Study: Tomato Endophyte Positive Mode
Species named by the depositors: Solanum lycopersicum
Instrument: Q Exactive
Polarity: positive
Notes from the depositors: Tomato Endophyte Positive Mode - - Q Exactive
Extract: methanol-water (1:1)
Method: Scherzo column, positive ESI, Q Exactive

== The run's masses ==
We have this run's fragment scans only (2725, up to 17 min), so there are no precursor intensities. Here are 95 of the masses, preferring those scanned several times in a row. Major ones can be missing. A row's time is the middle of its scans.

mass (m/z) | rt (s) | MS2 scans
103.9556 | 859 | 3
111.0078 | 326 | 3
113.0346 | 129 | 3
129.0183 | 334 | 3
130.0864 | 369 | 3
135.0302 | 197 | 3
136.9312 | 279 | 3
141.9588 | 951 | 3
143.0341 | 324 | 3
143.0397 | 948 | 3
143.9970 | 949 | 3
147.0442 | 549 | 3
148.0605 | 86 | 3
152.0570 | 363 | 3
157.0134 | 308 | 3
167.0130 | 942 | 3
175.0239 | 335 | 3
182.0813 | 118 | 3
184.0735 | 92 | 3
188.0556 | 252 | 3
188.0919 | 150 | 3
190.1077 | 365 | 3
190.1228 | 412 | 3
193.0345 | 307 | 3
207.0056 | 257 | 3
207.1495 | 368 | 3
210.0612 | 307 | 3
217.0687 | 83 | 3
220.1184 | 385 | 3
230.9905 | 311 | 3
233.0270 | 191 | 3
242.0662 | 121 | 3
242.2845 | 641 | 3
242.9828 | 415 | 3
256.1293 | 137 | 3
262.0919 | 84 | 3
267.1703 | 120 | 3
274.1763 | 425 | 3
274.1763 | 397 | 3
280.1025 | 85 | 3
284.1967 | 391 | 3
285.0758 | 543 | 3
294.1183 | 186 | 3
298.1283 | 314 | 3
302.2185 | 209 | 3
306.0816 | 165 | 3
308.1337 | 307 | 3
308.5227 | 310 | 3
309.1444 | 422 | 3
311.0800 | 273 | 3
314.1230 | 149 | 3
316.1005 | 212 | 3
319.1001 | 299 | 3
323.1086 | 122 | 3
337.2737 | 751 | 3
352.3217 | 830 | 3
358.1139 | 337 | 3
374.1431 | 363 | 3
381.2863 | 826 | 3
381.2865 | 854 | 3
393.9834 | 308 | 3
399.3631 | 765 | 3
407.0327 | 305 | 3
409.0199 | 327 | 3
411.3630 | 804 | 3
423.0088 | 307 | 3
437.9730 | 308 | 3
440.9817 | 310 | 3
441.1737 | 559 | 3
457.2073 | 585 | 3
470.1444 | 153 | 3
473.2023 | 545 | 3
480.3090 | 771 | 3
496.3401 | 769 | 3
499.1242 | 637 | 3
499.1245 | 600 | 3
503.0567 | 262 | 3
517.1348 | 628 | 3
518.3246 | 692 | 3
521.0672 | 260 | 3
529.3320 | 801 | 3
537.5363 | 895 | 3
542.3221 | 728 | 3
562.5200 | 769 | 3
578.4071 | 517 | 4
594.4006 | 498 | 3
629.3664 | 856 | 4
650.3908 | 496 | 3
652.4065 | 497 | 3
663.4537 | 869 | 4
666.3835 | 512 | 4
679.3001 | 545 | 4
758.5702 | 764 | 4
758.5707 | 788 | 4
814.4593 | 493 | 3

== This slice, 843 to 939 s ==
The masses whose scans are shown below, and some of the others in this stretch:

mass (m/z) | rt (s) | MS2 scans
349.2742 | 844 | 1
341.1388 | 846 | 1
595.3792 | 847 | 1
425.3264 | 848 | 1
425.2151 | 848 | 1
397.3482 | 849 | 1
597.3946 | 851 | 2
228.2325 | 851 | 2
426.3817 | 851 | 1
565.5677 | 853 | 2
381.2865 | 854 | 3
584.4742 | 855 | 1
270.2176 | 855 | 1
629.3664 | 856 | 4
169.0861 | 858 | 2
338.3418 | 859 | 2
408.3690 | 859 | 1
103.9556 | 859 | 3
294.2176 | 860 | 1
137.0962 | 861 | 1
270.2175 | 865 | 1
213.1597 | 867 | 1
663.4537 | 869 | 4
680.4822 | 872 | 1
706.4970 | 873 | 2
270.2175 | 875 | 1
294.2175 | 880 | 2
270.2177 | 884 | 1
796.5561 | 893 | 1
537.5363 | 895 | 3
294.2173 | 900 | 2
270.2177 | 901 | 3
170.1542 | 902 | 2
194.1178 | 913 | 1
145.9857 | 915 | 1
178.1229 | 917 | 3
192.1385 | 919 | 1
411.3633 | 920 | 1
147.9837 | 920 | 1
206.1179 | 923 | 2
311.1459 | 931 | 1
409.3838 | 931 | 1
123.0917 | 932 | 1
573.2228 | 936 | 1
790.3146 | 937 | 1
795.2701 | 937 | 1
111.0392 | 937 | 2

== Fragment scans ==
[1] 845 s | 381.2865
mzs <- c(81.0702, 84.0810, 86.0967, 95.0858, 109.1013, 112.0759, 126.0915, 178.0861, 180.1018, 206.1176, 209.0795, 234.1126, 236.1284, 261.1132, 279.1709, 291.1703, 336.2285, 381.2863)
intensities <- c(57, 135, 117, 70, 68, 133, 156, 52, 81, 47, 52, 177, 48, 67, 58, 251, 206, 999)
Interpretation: Neutral losses: C2H7N to 336.2285. Small ions: 126.0915 C7H12NO+, 112.0759 C6H10NO+, 109.1013 C8H13+, 95.0858 C7H11+, 86.0967 C5H12N+, 84.0810 C5H10N+, 81.0702 C6H9+. Often a marker: 86.0967 (leucine or isoleucine immonium), 84.0810 (lysine or pipecolate immonium); isomers are possible. Candidate ion formulas, none certain: C20H37N4O3+, score 0.18.

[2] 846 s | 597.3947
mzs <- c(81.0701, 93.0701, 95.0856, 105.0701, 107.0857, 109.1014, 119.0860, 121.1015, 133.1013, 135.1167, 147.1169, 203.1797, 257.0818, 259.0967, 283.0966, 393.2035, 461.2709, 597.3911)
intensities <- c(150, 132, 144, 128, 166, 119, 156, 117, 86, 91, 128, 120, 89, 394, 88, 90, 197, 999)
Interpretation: Candidate ion formulas, none certain: C40H53O4+, score 0.77. The first would be C40H52O4 as [M+H]+. Assuming C40H53O4+: fragment formulas: 461.2709 C30H37O4+, 283.0966 C17H15O4+, 259.0967 C15H15O4+, 257.0818 C15H13O4+, 203.1797 C15H23+, 147.1169 C11H15+, 135.1167 C10H15+, 133.1013 C10H13+, 121.1015 C9H13+, 119.0860 C9H11+, 109.1014 C8H13+, 107.0857 C8H11+, 105.0701 C8H9+, 95.0856 C7H11+, 93.0701 C7H9+, 81.0701 C6H9+.

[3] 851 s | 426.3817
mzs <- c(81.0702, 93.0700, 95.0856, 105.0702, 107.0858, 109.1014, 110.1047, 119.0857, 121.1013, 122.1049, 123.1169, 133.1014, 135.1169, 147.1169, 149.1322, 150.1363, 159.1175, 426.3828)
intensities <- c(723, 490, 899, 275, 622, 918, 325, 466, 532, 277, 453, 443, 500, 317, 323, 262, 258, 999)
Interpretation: Small ions: 159.1175 C12H15+, 149.1322 C11H17+, 147.1169 C11H15+, 135.1169 C10H15+, 133.1014 C10H13+, 123.1169 C9H15+, 121.1013 C9H13+, 119.0857 C9H11+, 109.1014 C8H13+, 107.0858 C8H11+, 105.0702 C8H9+, 95.0856 C7H11+, 93.0700 C7H9+, 81.0702 C6H9+.

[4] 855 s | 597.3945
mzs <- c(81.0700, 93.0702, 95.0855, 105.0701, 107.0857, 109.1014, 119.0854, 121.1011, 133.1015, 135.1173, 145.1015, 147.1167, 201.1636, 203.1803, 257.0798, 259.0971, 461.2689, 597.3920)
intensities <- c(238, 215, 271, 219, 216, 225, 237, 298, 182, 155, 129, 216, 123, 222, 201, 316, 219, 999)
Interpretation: Composition C40H53O4+; not identified further. Class: Prenol lipids.
Peak assignments: 81.0700 C6H9+; 93.0702 C7H9+; 95.0855 C7H11+; 105.0701 C8H9+; 107.0857 C8H11+; 109.1014 C8H13+; 119.0854 C9H11+; 121.1011 C9H13+; 133.1015 C10H13+; 135.1173 C10H15+; 145.1015 C11H13+; 147.1167 C11H15+; 201.1636 C15H21+; 203.1803 C15H23+; 259.0971 C15H15O4+; 461.2689 C30H37O4+ (loss of C10H16); 597.3920 C40H53O4+ (precursor)

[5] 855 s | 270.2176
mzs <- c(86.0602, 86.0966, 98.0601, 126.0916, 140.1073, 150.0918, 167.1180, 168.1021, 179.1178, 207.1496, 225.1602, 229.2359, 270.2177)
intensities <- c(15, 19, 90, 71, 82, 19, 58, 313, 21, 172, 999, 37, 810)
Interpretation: C14H28N3O2+; most likely C14H27N3O2 as [M+H]+. No structure assigned.
Peak assignments: 98.0601 C5H8NO+ (loss of C9H20N2O); 126.0916 C7H12NO+ (loss of C7H16N2O); 140.1073 C8H14NO+ (loss of C6H14N2O); 167.1180 C9H15N2O+ (loss of C5H13NO); 168.1021 C9H14NO2+ (loss of C5H14N2); 207.1496 C12H19N2O+; 225.1602 C12H21N2O2+ (loss of C2H7N); 270.2177 C14H28N3O2+ (precursor)

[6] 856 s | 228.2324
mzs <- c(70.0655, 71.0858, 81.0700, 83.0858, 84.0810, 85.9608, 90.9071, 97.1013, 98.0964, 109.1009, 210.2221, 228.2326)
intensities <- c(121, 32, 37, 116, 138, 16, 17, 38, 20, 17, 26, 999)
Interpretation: C14H30NO+; most likely C14H29NO as [M+H]+. No structure assigned.
Peak assignments: 70.0655 C4H8N+ (loss of C10H22O); 71.0858 C5H11+ (loss of C9H19NO); 81.0700 C6H9+; 83.0858 C6H11+ (loss of C8H19NO); 84.0810 C5H10N+ (loss of C9H20O); 97.1013 C7H13+ (loss of C7H17NO); 98.0964 C6H12N+ (loss of C8H18O); 109.1009 C8H13+; 210.2221 C14H28N+ (loss of H2O); 228.2326 C14H30NO+ (precursor)
Possible structures for C14H29NO [M+H]+ (probability): N-tetradecylidenehydroxylamine, CCCCCCCCCCCCCC=NO, p=0.15; not listed, p=0.85

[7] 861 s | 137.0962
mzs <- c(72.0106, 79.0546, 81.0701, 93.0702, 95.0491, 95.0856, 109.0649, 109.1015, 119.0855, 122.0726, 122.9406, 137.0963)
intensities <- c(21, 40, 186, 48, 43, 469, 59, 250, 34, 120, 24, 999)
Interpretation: Composition C9H13O+; not identified further.
Peak assignments: 79.0546 C6H7+ (loss of C3H6O); 81.0701 C6H9+ (loss of C3H4O); 93.0702 C7H9+ (loss of C2H4O); 95.0491 C6H7O+ (loss of C3H6); 95.0856 C7H11+ (loss of C2H2O); 109.0649 C7H9O+ (loss of C2H4); 109.1015 C8H13+ (loss of CO); 119.0855 C9H11+ (loss of H2O); 122.0726 C8H10O+•; 137.0963 C9H13O+ (precursor)
Possible structures for C9H12O [M+H]+ (probability): 4-Ethyl-2-methylphenol, CCc1ccc(O)c(C)c1, p=0.05; 2-Ethyl-6-methylphenol, CCc1cccc(C)c1O, p=0.04; Cc1ccc(C(C)O)cc1, p=0.04; 2-Ethyl-4-methylphenol, CCc1cc(C)ccc1O, p=0.03; not listed, p=0.84

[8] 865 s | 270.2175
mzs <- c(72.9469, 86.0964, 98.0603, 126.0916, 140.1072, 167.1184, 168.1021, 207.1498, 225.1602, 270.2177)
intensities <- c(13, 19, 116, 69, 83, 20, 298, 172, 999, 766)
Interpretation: C14H28N3O2+; most likely C14H27N3O2 as [M+H]+. No structure assigned.
Peak assignments: 98.0603 C5H8NO+ (loss of C9H20N2O); 126.0916 C7H12NO+ (loss of C7H16N2O); 140.1072 C8H14NO+ (loss of C6H14N2O); 168.1021 C9H14NO2+ (loss of C5H14N2); 207.1498 C12H19N2O+; 225.1602 C12H21N2O2+ (loss of C2H7N); 270.2177 C14H28N3O2+ (precursor)

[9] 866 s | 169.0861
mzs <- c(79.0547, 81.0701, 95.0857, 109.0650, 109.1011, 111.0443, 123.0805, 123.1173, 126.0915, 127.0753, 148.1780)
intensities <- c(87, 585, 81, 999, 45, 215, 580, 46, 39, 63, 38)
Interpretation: C9H13O3+; most likely C9H12O3 as [M+H]+. No structure assigned.
Peak assignments: 79.0547 C6H7+ (loss of C3H6O3); 81.0701 C6H9+ (loss of C3H4O3); 95.0857 C7H11+ (loss of C2H2O3); 109.0650 C7H9O+ (loss of C2H4O2); 111.0443 C6H7O2+ (loss of C3H6O); 123.0805 C8H11O+ (loss of CH2O2); 127.0753 C7H11O2+ (loss of C2H2O)
Possible structures for C9H12O3 [M+H]+ (probability): 3-methyl-2-(3-oxobutyl)-2H-furan-5-one, CC(=O)CCC1OC(=O)C=C1C, p=0.40; 3,5-dimethyl-5-(2-oxopropyl)furan-2-one, CC(=O)CC1(C)C=C(C)C(=O)O1, p=0.10; CC(=O)CCC1=C(C)COC1=O (in silico), p=0.05; not listed, p=0.45

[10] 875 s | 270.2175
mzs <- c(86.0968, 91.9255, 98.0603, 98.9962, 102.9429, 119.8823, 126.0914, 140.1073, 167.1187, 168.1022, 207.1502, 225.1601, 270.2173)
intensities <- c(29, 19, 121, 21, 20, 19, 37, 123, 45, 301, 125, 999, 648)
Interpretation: C14H28N3O2+; most likely C14H27N3O2 as [M+H]+. No structure assigned.
Peak assignments: 98.0603 C5H8NO+ (loss of C9H20N2O); 140.1073 C8H14NO+ (loss of C6H14N2O); 167.1187 C9H15N2O+ (loss of C5H13NO); 168.1022 C9H14NO2+ (loss of C5H14N2); 207.1502 C12H19N2O+; 225.1601 C12H21N2O2+ (loss of C2H7N); 270.2173 C14H28N3O2+ (precursor)

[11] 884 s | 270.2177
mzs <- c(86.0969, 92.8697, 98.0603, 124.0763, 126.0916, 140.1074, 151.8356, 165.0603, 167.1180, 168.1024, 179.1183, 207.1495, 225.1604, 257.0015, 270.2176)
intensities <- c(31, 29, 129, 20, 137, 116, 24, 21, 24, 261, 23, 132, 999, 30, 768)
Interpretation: C14H28N3O2+; most likely C14H27N3O2 as [M+H]+. No structure assigned.
Peak assignments: 98.0603 C5H8NO+ (loss of C9H20N2O); 126.0916 C7H12NO+ (loss of C7H16N2O); 140.1074 C8H14NO+ (loss of C6H14N2O); 168.1024 C9H14NO2+ (loss of C5H14N2); 207.1495 C12H19N2O+; 225.1604 C12H21N2O2+ (loss of C2H7N); 270.2176 C14H28N3O2+ (precursor)

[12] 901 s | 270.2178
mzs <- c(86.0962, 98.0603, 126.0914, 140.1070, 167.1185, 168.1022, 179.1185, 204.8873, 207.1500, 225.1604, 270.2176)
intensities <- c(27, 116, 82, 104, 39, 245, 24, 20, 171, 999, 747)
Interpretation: C14H28N3O2+; most likely C14H27N3O2 as [M+H]+. No structure assigned.
Peak assignments: 98.0603 C5H8NO+ (loss of C9H20N2O); 126.0914 C7H12NO+ (loss of C7H16N2O); 140.1070 C8H14NO+ (loss of C6H14N2O); 168.1022 C9H14NO2+ (loss of C5H14N2); 207.1500 C12H19N2O+; 225.1604 C12H21N2O2+ (loss of C2H7N); 270.2176 C14H28N3O2+ (precursor)

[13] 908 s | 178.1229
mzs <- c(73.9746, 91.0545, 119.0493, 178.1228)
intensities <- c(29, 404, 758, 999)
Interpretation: Composition C11H16NO+; not identified further.
Peak assignments: 91.0545 C7H7+ (loss of C4H9NO); 119.0493 C8H7O+ (loss of C3H9N); 178.1228 C11H16NO+ (precursor)

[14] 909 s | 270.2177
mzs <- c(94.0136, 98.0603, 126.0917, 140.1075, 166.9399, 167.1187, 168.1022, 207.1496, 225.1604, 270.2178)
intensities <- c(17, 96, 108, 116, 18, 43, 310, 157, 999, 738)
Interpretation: C14H28N3O2+; most likely C14H27N3O2 as [M+H]+. No structure assigned.
Peak assignments: 98.0603 C5H8NO+ (loss of C9H20N2O); 126.0917 C7H12NO+ (loss of C7H16N2O); 140.1075 C8H14NO+ (loss of C6H14N2O); 167.1187 C9H15N2O+ (loss of C5H13NO); 168.1022 C9H14NO2+ (loss of C5H14N2); 207.1496 C12H19N2O+; 225.1604 C12H21N2O2+ (loss of C2H7N); 270.2178 C14H28N3O2+ (precursor)

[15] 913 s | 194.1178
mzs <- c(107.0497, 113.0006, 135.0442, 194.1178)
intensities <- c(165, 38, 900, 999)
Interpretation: Composition C11H16NO2+; not identified further.
Peak assignments: 107.0497 C7H7O+ (loss of C4H9NO); 135.0442 C8H7O2+ (loss of C3H9N); 194.1178 C11H16NO2+ (precursor)

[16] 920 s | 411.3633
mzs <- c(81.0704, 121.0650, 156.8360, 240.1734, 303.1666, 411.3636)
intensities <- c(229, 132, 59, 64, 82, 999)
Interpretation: Tentative composition C29H47O+. A better scan would help confirm this.
Peak assignments: 81.0704 C6H9+; 121.0650 C8H9O+; 411.3636 C29H47O+ (precursor)
Possible structures for C29H46O [M+H]+ (probability): stigmast-1,4-dien-3-one, CCC(CCC(C)C1CCC2C3CCC4=CC(=O)C=CC4(C)C3CCC12C)C(C)C, p=0.21; Stigmasta-3,5-dien-7-one, CCC(CCC(C)C1CCC2C3C(=O)C=C4C=CCCC4(C)C3CCC12C)C(C)C, p=0.12; CCC(CCC(C)C1CCC2C3CC(=O)C4=CC=CCC4(C)C3CCC12C)C(C)C, p=0.04; 5DFB5B8A-B23B-476A-A16D-E3081D5A7195, CCC(CCC(C)C1CCC2C3CCC4=CC=CC(=O)C4(C)C3CCC12C)C(C)C, p=0.03; not listed, p=0.60

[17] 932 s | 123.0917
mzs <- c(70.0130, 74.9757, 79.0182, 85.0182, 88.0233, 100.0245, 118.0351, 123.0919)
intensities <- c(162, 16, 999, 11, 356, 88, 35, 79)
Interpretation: Tentative composition C7H11N2+. The call may need more than this one scan. Some main peaks are unassigned, so the spectrum may be mixed.

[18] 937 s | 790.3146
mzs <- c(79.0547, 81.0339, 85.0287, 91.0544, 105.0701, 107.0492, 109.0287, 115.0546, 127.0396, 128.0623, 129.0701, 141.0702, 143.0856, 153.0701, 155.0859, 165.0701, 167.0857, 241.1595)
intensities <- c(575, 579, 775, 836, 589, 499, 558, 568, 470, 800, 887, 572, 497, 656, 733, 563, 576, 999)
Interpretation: Small ions: 155.0859 C12H11+, 143.0856 C11H11+, 141.0702 C11H9+, 129.0701 C10H9+, 127.0396 C6H7O3+, 115.0546 C9H7+, 109.0287 C6H5O2+, 107.0492 C7H7O+, 105.0701 C8H9+, 91.0544 C7H7+, 85.0287 C4H5O2+, 81.0339 C5H5O+, 79.0547 C6H7+. Often a marker: 91.0544 (benzyl or tropylium); isomers are possible.

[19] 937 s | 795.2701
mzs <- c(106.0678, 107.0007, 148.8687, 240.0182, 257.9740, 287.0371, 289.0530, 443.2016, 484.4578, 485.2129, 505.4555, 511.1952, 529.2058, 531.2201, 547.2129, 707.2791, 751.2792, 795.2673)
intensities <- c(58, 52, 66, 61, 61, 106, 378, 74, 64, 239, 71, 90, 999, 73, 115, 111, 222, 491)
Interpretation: Tentative composition C35H48NaO19+.
Peak assignments: 287.0371 C9H12NaO9+; 289.0530 C9H14NaO9+; 531.2201 C26H36NaO10+; 707.2791 C31H47O18+ (loss of C4HNaO); 751.2792 C34H48NaO17+ (loss of CO2); 795.2673 C35H48NaO19+ (precursor)

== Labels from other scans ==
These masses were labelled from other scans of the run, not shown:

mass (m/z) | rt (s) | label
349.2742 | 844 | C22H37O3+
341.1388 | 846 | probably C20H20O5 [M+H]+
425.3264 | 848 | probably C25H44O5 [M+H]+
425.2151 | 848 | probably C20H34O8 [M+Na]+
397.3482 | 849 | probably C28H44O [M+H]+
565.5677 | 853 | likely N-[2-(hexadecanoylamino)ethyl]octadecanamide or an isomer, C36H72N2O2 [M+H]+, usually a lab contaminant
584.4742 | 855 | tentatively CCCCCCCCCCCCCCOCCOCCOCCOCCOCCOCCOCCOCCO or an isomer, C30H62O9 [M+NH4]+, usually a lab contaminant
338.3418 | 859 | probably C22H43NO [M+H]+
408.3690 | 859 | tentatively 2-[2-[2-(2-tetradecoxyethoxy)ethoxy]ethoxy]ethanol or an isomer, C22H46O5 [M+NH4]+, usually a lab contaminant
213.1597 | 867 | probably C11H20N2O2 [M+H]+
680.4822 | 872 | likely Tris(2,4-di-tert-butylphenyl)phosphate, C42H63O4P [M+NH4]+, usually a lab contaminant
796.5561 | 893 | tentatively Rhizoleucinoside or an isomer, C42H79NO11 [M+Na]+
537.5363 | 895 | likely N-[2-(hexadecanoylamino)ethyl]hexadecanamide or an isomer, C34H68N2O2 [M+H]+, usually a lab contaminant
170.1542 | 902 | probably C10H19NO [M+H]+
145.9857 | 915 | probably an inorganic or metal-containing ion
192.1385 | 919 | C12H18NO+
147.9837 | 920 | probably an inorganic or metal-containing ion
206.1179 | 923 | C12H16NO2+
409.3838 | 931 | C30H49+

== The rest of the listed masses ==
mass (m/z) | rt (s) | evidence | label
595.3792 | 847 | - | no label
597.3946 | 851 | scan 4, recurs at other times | C40H53O4+ (perhaps background, or a peak's tail)
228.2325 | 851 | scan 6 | probably C14H29NO [M+H]+
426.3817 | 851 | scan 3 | no label
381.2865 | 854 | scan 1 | no label
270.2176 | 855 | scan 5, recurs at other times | probably C14H27N3O2 [M+H]+ (perhaps background, or a peak's tail)
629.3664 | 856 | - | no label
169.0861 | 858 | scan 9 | probably C9H12O3 [M+H]+
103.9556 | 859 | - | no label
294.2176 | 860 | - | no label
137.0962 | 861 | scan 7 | C9H13O+
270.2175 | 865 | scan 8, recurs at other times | probably C14H27N3O2 [M+H]+ (perhaps background, or a peak's tail)
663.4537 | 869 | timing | probably [M+H]+ of the molecule that gives 680.4822 (likely Tris(2,4-di-tert-butylphenyl)phosphate), usually a lab contaminant
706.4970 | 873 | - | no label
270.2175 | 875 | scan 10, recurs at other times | probably C14H27N3O2 [M+H]+ (perhaps background, or a peak's tail)
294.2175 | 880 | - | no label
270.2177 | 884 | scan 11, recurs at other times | probably C14H27N3O2 [M+H]+ (perhaps background, or a peak's tail)
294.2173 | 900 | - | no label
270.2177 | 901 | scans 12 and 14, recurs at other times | probably C14H27N3O2 [M+H]+ (perhaps background, or a peak's tail)
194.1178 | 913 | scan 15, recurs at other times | C11H16NO2+ (perhaps background, or a peak's tail)
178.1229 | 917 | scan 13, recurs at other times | C11H16NO+ (perhaps background, or a peak's tail)
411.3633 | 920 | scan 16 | tentatively C29H47O+
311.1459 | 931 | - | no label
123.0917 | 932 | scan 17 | tentatively C7H11N2+ (the spectrum may be mixed)
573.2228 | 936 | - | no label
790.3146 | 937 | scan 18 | no label
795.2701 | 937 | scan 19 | tentatively C35H48NaO19+
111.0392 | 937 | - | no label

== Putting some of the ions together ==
- At 872 s, 2 masses probably come from one molecule, likely Tris(2,4-di-tert-butylphenyl)phosphate (C42H63O4P), usually a lab contaminant: 680.4822 [M+NH4]+ and 663.4537 [M+H]+.